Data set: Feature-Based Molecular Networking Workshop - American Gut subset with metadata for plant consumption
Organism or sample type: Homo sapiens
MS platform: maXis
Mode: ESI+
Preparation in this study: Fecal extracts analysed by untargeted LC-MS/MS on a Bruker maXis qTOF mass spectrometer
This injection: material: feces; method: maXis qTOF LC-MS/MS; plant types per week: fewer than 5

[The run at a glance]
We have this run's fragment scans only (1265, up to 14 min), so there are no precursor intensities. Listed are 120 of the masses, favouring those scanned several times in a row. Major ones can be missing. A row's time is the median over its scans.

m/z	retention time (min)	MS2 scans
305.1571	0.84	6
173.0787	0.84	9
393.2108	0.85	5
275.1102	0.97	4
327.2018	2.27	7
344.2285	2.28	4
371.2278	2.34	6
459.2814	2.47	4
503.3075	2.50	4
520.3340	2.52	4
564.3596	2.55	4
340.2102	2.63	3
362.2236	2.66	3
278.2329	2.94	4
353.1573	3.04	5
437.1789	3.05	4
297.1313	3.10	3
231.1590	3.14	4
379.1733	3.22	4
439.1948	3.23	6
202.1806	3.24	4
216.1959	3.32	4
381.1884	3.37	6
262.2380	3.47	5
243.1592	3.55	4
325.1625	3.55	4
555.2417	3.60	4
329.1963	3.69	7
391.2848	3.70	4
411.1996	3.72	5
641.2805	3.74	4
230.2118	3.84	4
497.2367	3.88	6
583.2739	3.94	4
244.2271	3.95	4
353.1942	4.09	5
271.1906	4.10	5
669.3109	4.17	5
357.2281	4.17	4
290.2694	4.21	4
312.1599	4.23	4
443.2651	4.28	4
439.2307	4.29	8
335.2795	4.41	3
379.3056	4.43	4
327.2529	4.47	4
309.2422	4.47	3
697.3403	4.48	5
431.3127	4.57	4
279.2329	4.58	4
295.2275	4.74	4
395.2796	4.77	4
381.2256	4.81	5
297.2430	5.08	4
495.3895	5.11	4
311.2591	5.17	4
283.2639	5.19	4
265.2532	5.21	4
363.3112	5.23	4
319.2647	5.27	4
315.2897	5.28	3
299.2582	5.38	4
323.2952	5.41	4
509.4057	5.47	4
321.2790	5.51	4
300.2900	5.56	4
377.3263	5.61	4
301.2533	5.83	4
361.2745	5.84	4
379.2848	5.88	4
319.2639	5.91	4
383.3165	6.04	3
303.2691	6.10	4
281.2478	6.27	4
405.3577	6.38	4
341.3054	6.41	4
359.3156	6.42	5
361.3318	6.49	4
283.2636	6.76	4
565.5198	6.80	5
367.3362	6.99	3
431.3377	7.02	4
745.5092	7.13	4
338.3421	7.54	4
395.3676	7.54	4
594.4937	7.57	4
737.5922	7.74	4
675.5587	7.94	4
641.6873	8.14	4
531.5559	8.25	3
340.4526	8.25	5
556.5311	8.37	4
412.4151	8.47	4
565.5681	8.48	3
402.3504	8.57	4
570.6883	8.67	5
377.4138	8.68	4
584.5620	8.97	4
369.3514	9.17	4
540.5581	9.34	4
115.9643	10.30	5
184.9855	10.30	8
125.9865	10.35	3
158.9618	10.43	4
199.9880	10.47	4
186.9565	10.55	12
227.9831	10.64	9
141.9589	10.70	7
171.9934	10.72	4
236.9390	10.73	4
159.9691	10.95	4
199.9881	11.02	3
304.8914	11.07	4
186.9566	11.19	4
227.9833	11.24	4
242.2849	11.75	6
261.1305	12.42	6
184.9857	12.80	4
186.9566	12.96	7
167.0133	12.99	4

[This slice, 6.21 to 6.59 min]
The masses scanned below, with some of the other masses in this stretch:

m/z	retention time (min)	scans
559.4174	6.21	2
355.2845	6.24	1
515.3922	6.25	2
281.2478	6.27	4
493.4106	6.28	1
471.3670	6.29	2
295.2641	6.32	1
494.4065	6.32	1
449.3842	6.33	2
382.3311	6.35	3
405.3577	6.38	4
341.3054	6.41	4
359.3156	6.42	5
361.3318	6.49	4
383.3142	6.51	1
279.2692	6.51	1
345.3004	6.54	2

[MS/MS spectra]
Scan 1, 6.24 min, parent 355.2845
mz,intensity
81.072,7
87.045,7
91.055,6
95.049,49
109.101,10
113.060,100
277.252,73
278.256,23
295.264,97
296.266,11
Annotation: Likely formula C21H38O4 ([M+H]+, ion C21H39O4+). Confidence 0.96.
Ranked candidates for C21H38O4 [M+H]+: Persenone B, CCCCCCCCCCCCCC=CC(=O)CC(O)COC(C)=O, p=45%; C=CCCCCCCCC(O)C1CC(OC(C)=O)C(CCCCC)O1, p=3%; none of these, p=52%
Assigned peaks: m/z 295.264 C19H35O2+; m/z 277.252 C19H33O+; m/z 113.060 C6H9O2+; m/z 109.101 C8H13+; m/z 95.049 C6H7O+; m/z 91.055 C7H7+; m/z 87.045 C4H7O2+

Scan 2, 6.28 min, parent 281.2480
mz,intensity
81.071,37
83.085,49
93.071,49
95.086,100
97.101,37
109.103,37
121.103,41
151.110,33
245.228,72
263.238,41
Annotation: Ion formula C18H33O2+; adduct and structure open. Confidence 1.00.
Assigned peaks: m/z 263.238 C18H31O+; m/z 245.228 C18H29+; m/z 109.103 C8H13+; m/z 97.101 C7H13+; m/z 95.086 C7H11+; m/z 93.071 C7H9+; m/z 83.085 C6H11+

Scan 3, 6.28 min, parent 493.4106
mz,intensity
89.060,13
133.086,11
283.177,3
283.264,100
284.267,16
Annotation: Ion formula C27H57O7+; adduct and structure open. This scan alone may not settle the call. Some main peaks are unassigned, so the spectrum may be mixed.

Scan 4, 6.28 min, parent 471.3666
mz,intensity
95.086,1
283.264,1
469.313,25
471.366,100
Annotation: Ion formula C25H52NaO6+; adduct and structure open. This ion alone may not settle the call.

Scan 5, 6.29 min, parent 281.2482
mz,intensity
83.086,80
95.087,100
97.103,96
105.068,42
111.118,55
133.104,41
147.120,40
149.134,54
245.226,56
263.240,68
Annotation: Ion formula C18H33O2+; adduct and structure open. This scan alone may not settle the call. Some main peaks are unassigned, so the spectrum may be mixed.

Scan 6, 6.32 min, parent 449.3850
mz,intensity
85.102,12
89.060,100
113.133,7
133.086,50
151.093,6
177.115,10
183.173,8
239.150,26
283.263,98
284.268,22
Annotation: Tentatively CCCCCCCCCCCCCCCOCCOCCOCCOCCOCCO or a related isomer (C25H52O6, [M+H]+). Confidence 0.53.
Assigned peaks: m/z 239.150 C10H23O6+; m/z 113.133 C8H17+; m/z 85.102 C6H13+

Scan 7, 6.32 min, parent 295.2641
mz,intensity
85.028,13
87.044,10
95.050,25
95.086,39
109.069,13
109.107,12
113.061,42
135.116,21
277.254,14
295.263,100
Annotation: Ion formula C19H35O2+; adduct and structure open. Confidence 0.99.
Assigned peaks: m/z 295.263 C19H35O2+ precursor; m/z 277.254 C19H33O+; m/z 113.061 C6H9O2+; m/z 95.086 C7H11+; m/z 95.050 C6H7O+; m/z 87.044 C4H7O2+; m/z 85.028 C4H5O2+

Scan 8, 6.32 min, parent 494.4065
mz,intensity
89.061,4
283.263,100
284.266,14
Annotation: Ion formula C26H56NO7+; adduct and structure open. Some main peaks are unassigned, so the spectrum may be mixed.

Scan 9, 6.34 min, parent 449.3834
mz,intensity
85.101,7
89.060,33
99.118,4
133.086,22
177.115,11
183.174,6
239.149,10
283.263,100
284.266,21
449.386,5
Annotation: Ion formula C25H53O6+; adduct and structure open. Some main peaks are unassigned, so the spectrum may be mixed.

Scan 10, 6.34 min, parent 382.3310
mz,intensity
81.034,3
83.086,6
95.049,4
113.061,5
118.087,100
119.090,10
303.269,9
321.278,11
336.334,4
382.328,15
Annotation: Tentatively the lipid FA 18:1 amide of norvaline (C23H43NO3, [M+H]+). Confidence 0.52.
Assigned peaks: m/z 321.278 C21H37O2+; m/z 303.269 C21H35O+; m/z 118.087 C5H12NO2+; m/z 113.061 C6H9O2+; m/z 95.049 C6H7O+; m/z 83.086 C6H11+

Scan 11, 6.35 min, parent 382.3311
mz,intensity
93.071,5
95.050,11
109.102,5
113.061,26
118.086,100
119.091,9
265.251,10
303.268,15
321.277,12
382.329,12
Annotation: Likely formula C23H43NO3 ([M+H]+, ion C23H44NO3+). Confidence 0.83.
Assigned peaks: m/z 382.329 C23H44NO3+ precursor; m/z 303.268 C21H35O+; m/z 118.086 C5H12NO2+; m/z 113.061 C6H9O2+; m/z 109.102 C8H13+; m/z 95.050 C6H7O+; m/z 93.071 C7H9+

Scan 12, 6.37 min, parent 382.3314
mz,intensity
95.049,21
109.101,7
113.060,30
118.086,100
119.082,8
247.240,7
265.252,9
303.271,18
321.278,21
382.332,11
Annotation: Likely formula C23H43NO3 ([M+H]+, ion C23H44NO3+). Confidence 0.82.
Assigned peaks: m/z 382.332 C23H44NO3+ precursor; m/z 321.278 C21H37O2+; m/z 303.271 C21H35O+; m/z 265.252 C18H33O+; m/z 118.086 C5H12NO2+; m/z 113.060 C6H9O2+; m/z 109.101 C8H13+; m/z 95.049 C6H7O+

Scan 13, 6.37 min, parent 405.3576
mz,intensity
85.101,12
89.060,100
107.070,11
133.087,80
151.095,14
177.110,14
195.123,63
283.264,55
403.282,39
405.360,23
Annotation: Tentatively 2-[2-[2-(2-pentadecoxyethoxy)ethoxy]ethoxy]ethanol, CCCCCCCCCCCCCCCOCCOCCOCCOCCO or a related isomer (C23H48O5, [M+H]+). Confidence 0.65. Likely class: Organooxygen compounds.
Assigned peaks: m/z 405.360 C23H49O5+ precursor; m/z 195.123 C8H19O5+; m/z 107.070 C4H11O3+; m/z 85.101 C6H13+

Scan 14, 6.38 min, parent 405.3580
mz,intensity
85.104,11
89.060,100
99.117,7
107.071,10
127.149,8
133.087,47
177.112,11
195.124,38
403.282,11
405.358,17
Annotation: Tentatively 2-[2-[2-(2-pentadecoxyethoxy)ethoxy]ethoxy]ethanol, CCCCCCCCCCCCCCCOCCOCCOCCOCCO or a related isomer (C23H48O5, [M+H]+). Confidence 0.68. Likely class: Organooxygen compounds.
Assigned peaks: m/z 405.358 C23H49O5+ precursor; m/z 195.124 C8H19O5+; m/z 127.149 C9H19+; m/z 107.071 C4H11O3+; m/z 99.117 C7H15+

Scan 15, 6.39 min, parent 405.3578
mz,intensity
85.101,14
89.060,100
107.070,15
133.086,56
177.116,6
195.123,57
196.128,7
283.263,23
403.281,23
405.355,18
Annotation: Tentatively 2-[2-[2-(2-pentadecoxyethoxy)ethoxy]ethoxy]ethanol, CCCCCCCCCCCCCCCOCCOCCOCCOCCO or a related isomer (C23H48O5, [M+H]+). Confidence 0.66. Likely class: Organooxygen compounds.
Assigned peaks: m/z 405.355 C23H49O5+ precursor; m/z 195.123 C8H19O5+; m/z 107.070 C4H11O3+; m/z 85.101 C6H13+

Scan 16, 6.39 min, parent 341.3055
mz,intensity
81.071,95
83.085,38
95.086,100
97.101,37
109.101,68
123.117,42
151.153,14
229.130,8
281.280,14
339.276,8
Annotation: Ion formula probably C21H41O3+. This ion alone may not settle the call. Confidence 0.54.
Assigned peaks: m/z 123.117 C9H15+; m/z 109.101 C8H13+; m/z 97.101 C7H13+; m/z 95.086 C7H11+; m/z 83.085 C6H11+

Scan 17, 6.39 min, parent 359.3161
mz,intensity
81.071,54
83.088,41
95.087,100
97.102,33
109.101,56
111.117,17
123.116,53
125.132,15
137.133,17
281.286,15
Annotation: Likely formula C21H42O4 ([M+H]+, ion C21H43O4+). Confidence 0.97. Likely class: Fatty Acyls.
Ranked candidates for C21H42O4 [M+H]+: CCCCCCCCCCCCCCCC(O)CC(O)COC(C)=O (in silico), p=15%; none of these, p=85%
Assigned peaks: m/z 281.286 C19H37O+; m/z 137.133 C10H17+; m/z 125.132 C9H17+; m/z 123.116 C9H15+; m/z 111.117 C8H15+; m/z 109.101 C8H13+; m/z 97.102 C7H13+; m/z 95.087 C7H11+; m/z 81.071 C6H9+

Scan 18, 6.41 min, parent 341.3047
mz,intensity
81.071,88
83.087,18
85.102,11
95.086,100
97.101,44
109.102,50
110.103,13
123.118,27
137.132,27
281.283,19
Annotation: Appears at about the same time as scan 17, and the two masses fit one molecule, C21H42O4, as [M+H]+ there and [M+H-H2O]+ here. The ion is then C21H41O3+.
Assigned peaks: m/z 281.283 C19H37O+; m/z 137.132 C10H17+; m/z 123.118 C9H15+; m/z 109.102 C8H13+; m/z 97.101 C7H13+; m/z 95.086 C7H11+; m/z 85.102 C6H13+

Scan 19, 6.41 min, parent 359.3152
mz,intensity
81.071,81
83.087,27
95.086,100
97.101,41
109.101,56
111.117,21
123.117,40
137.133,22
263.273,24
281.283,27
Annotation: Likely formula C21H42O4 ([M+H]+, ion C21H43O4+). Confidence 0.98.
Ranked candidates for C21H42O4 [M+H]+: CCCCCCCCCCCCCCCC(O)CC(O)COC(C)=O (in silico), p=15%; none of these, p=85%
Assigned peaks: m/z 281.283 C19H37O+; m/z 263.273 C19H35+; m/z 137.133 C10H17+; m/z 123.117 C9H15+; m/z 111.117 C8H15+; m/z 109.101 C8H13+; m/z 97.101 C7H13+; m/z 95.086 C7H11+; m/z 81.071 C6H9+

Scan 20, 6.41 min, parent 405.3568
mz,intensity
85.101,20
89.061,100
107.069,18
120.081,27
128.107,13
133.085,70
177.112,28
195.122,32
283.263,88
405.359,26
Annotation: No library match. No confident formula. Small ions: 120.081 C8H10N+, 89.061 C4H9O2+, 85.101 C6H13+. Commonly read as 120.081 (phenylalanine immonium), 89.061 (polyethylene glycol unit), though other structures fit.

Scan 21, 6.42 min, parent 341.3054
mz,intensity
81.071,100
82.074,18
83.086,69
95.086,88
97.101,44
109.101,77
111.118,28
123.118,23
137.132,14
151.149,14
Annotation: Comes out with scan 17, and together they fit one molecule, C21H42O4, as [M+H]+ there and [M+H-H2O]+ here. The ion is then C21H41O3+.
Assigned peaks: m/z 151.149 C11H19+; m/z 137.132 C10H17+; m/z 123.118 C9H15+; m/z 111.118 C8H15+; m/z 109.101 C8H13+; m/z 97.101 C7H13+; m/z 95.086 C7H11+; m/z 83.086 C6H11+; m/z 81.071 C6H9+

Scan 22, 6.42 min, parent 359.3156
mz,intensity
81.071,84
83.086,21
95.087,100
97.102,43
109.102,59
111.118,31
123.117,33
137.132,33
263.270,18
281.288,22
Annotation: Likely formula C21H42O4 ([M+H]+, ion C21H43O4+). Confidence 0.98. Likely class: Fatty Acyls.
Ranked candidates for C21H42O4 [M+H]+: CCCCCCCCCCCCCCCC(O)CC(O)COC(C)=O (in silico), p=15%; none of these, p=85%
Assigned peaks: m/z 137.132 C10H17+; m/z 123.117 C9H15+; m/z 111.118 C8H15+; m/z 109.102 C8H13+; m/z 97.102 C7H13+; m/z 95.087 C7H11+; m/z 83.086 C6H11+; m/z 81.071 C6H9+

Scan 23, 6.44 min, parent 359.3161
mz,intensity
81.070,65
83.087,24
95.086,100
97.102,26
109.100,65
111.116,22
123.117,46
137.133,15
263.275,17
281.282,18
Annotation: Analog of 2,4-dihydroxyheptadecyl acetate (CCCCCCCCCCCCCC(O)CC(O)COC(C)=O); mass difference +28.0313, +C2H4. Likely C21H42O4, observed as [M+H]+. Treat the relationship as a lead only.
Assigned peaks: m/z 263.275 C19H35+; m/z 137.133 C10H17+; m/z 123.117 C9H15+; m/z 111.116 C8H15+; m/z 109.100 C8H13+; m/z 97.102 C7H13+; m/z 95.086 C7H11+; m/z 83.087 C6H11+; m/z 81.070 C6H9+

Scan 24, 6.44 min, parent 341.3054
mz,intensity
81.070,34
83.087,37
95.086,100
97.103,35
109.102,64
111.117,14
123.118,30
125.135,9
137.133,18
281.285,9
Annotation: Appears at about the same time as scan 17, and together they fit one molecule, C21H42O4, as [M+H]+ there and [M+H-H2O]+ here. The ion is then C21H41O3+.
Assigned peaks: m/z 281.285 C19H37O+; m/z 137.133 C10H17+; m/z 123.118 C9H15+; m/z 111.117 C8H15+; m/z 109.102 C8H13+; m/z 95.086 C7H11+; m/z 83.087 C6H11+; m/z 81.070 C6H9+

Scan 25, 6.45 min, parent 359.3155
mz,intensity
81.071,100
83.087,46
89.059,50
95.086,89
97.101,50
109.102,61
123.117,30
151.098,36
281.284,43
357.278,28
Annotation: Likely formula C21H42O4 ([M+H]+, ion C21H43O4+). Confidence 0.94. Likely class: Fatty Acyls.
Ranked candidates for C21H42O4 [M+H]+: CCCCCCCCCCCCCCCC(O)CC(O)COC(C)=O (in silico), p=15%; none of these, p=85%
Assigned peaks: m/z 281.284 C19H37O+; m/z 151.098 C6H15O4+; m/z 123.117 C9H15+; m/z 109.102 C8H13+; m/z 97.101 C7H13+; m/z 95.086 C7H11+; m/z 83.087 C6H11+; m/z 81.071 C6H9+

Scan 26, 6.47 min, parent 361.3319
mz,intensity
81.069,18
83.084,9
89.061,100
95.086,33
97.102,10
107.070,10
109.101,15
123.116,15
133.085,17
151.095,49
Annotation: Likely formula C21H44O4 ([M+H]+, ion C21H45O4+). Confidence 0.86.
Ranked candidates for C21H44O4 [M+H]+: 2-[2-(2-pentadecoxyethoxy)ethoxy]ethanol, CCCCCCCCCCCCCCCOCCOCCOCCO, p=45%; 2-[2-[2-(3,7,11-trimethyldodecoxy)ethoxy]ethoxy]ethanol, CC(C)CCCC(C)CCCC(C)CCOCCOCCOCCO, p=4%; CC(C)CCCCCCCCCCCCOCCOCCOCCO (in silico), p=3%; none of these, p=48%
Assigned peaks: m/z 109.101 C8H13+; m/z 107.070 C4H11O3+; m/z 97.102 C7H13+; m/z 95.086 C7H11+; m/z 81.069 C6H9+

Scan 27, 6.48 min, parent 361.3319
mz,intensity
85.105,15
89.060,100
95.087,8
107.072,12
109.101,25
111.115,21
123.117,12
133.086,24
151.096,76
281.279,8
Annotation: Tentatively 2-[2-(2-pentadecoxyethoxy)ethoxy]ethanol, CCCCCCCCCCCCCCCOCCOCCOCCO or a related isomer (C21H44O4, [M+H]+). Confidence 0.69. Likely class: Organooxygen compounds.
Assigned peaks: m/z 151.096 C6H15O4+; m/z 123.117 C9H15+; m/z 109.101 C8H13+; m/z 107.072 C4H11O3+

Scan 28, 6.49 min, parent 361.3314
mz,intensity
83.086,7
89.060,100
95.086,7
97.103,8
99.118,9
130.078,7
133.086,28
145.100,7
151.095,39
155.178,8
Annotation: Likely 2-[2-(2-pentadecoxyethoxy)ethoxy]ethanol, CCCCCCCCCCCCCCCOCCOCCOCCO or a close isomer (C21H44O4, [M+H]+). Confidence 0.71. Likely class: Organooxygen compounds.
Assigned peaks: m/z 99.118 C7H15+; m/z 95.086 C7H11+; m/z 83.086 C6H11+

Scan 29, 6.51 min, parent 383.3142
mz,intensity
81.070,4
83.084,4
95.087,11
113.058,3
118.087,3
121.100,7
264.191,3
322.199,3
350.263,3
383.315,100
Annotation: Comes out with scan 28, and the two masses fit one molecule, C21H44O4, as [M+H]+ there and [M+Na]+ here. So this ion is probably C21H44NaO4+.

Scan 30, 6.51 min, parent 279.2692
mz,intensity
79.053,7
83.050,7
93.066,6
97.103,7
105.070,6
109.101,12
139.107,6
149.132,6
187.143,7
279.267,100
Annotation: Ion formula probably C19H35O+.

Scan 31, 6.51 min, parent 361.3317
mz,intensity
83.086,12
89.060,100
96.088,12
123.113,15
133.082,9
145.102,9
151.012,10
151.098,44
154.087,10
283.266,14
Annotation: Likely formula C21H44O4 ([M+H]+, ion C21H45O4+). Confidence 0.96. Likely class: Organooxygen compounds.
Ranked candidates for C21H44O4 [M+H]+: 2-[2-(2-pentadecoxyethoxy)ethoxy]ethanol, CCCCCCCCCCCCCCCOCCOCCOCCO, p=43%; 1-[2-[2-(2-pentoxyethoxy)ethoxy]ethoxy]decane, CCCCCCCCCCOCCOCCOCCOCCCCC, p=4%; 2-[2-[2-(2-methyltetradecan-3-yloxy)ethoxy]ethoxy]ethanol, CCCCCCCCCCCC(OCCOCCOCCO)C(C)C, p=4%; 1-[2-[2-(2-heptoxyethoxy)ethoxy]ethoxy]octane, CCCCCCCCOCCOCCOCCOCCCCCCC, p=3%; none of these, p=46%
Assigned peaks: m/z 283.266 C18H35O2+; m/z 151.098 C6H15O4+; m/z 83.086 C6H11+

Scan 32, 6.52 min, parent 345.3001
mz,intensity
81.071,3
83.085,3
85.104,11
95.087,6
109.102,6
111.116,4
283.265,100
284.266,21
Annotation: Likely 2-(2-hydroxyethoxy)ethyl hexadecanoate, CCCCCCCCCCCCCCCC(=O)OCCOCCO or a close isomer (C20H40O4, [M+H]+). Confidence 0.75. Likely class: Fatty Acyls.
Assigned peaks: m/z 283.265 C18H35O2+; m/z 109.102 C8H13+; m/z 95.087 C7H11+

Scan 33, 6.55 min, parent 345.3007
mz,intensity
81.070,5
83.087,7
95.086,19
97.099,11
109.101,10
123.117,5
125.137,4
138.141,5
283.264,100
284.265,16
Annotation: Tentatively 2-(2-hydroxyethoxy)ethyl hexadecanoate, CCCCCCCCCCCCCCCC(=O)OCCOCCO or a related isomer (C20H40O4, [M+H]+). Confidence 0.65. Likely class: Fatty Acyls.
Assigned peaks: m/z 283.264 C18H35O2+; m/z 123.117 C9H15+; m/z 109.101 C8H13+; m/z 95.086 C7H11+; m/z 83.087 C6H11+; m/z 81.070 C6H9+

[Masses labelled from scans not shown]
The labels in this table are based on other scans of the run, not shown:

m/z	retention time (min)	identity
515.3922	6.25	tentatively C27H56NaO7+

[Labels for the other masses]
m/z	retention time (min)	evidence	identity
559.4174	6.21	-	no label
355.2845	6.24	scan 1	probably C21H38O4 [M+H]+
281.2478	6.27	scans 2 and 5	C18H33O2+
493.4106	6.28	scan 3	probably C27H57O7+ (the spectrum may be mixed)
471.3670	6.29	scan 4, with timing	probably [M+Na]+ of the molecule that gives 449.3842 (tentatively CCCCCCCCCCCCCCCOCCOCCOCCOCCOCCO or an isomer), usually a lab contaminant
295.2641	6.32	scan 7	C19H35O2+
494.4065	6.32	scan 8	probably C26H56NO7+ (the spectrum may be mixed)
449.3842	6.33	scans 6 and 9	tentatively CCCCCCCCCCCCCCCOCCOCCOCCOCCOCCO or an isomer, C25H52O6 [M+H]+, usually a lab contaminant
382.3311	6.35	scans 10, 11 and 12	tentatively FA 18:1 amide of norvaline, C23H43NO3 [M+H]+
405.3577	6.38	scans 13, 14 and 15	tentatively 2-[2-[2-(2-pentadecoxyethoxy)ethoxy]ethoxy]ethanol or an isomer, C23H48O5 [M+H]+, usually a lab contaminant
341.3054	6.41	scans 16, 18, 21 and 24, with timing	probably [M+H-H2O]+ of the molecule that gives 359.3156 (C21H42O4)
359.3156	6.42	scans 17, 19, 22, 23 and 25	probably C21H42O4 [M+H]+
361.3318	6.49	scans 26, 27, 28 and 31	likely 2-[2-(2-pentadecoxyethoxy)ethoxy]ethanol or an isomer, C21H44O4 [M+H]+, usually a lab contaminant
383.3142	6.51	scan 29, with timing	probably [M+Na]+ of the molecule that gives 361.3318 (likely 2-[2-(2-pentadecoxyethoxy)ethoxy]ethanol or an isomer), usually a lab contaminant
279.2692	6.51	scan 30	tentatively C19H35O+
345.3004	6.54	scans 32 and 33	likely 2-(2-hydroxyethoxy)ethyl hexadecanoate or an isomer, C20H40O4 [M+H]+, usually a lab contaminant

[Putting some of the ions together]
- At 6.33 min, 2 masses probably come from one molecule, tentatively CCCCCCCCCCCCCCCOCCOCCOCCOCCOCCO or an isomer (C25H52O6), usually a lab contaminant: 449.3842 [M+H]+ and 471.3670 [M+Na]+.
- At 6.42 min, 2 masses probably come from one molecule, C21H42O4: 359.3156 [M+H]+ and 341.3054 [M+H-H2O]+.
- At 6.49 min, 2 masses probably come from one molecule, likely 2-[2-(2-pentadecoxyethoxy)ethoxy]ethanol or an isomer (C21H44O4), usually a lab contaminant: 361.3318 [M+H]+ and 383.3142 [M+Na]+.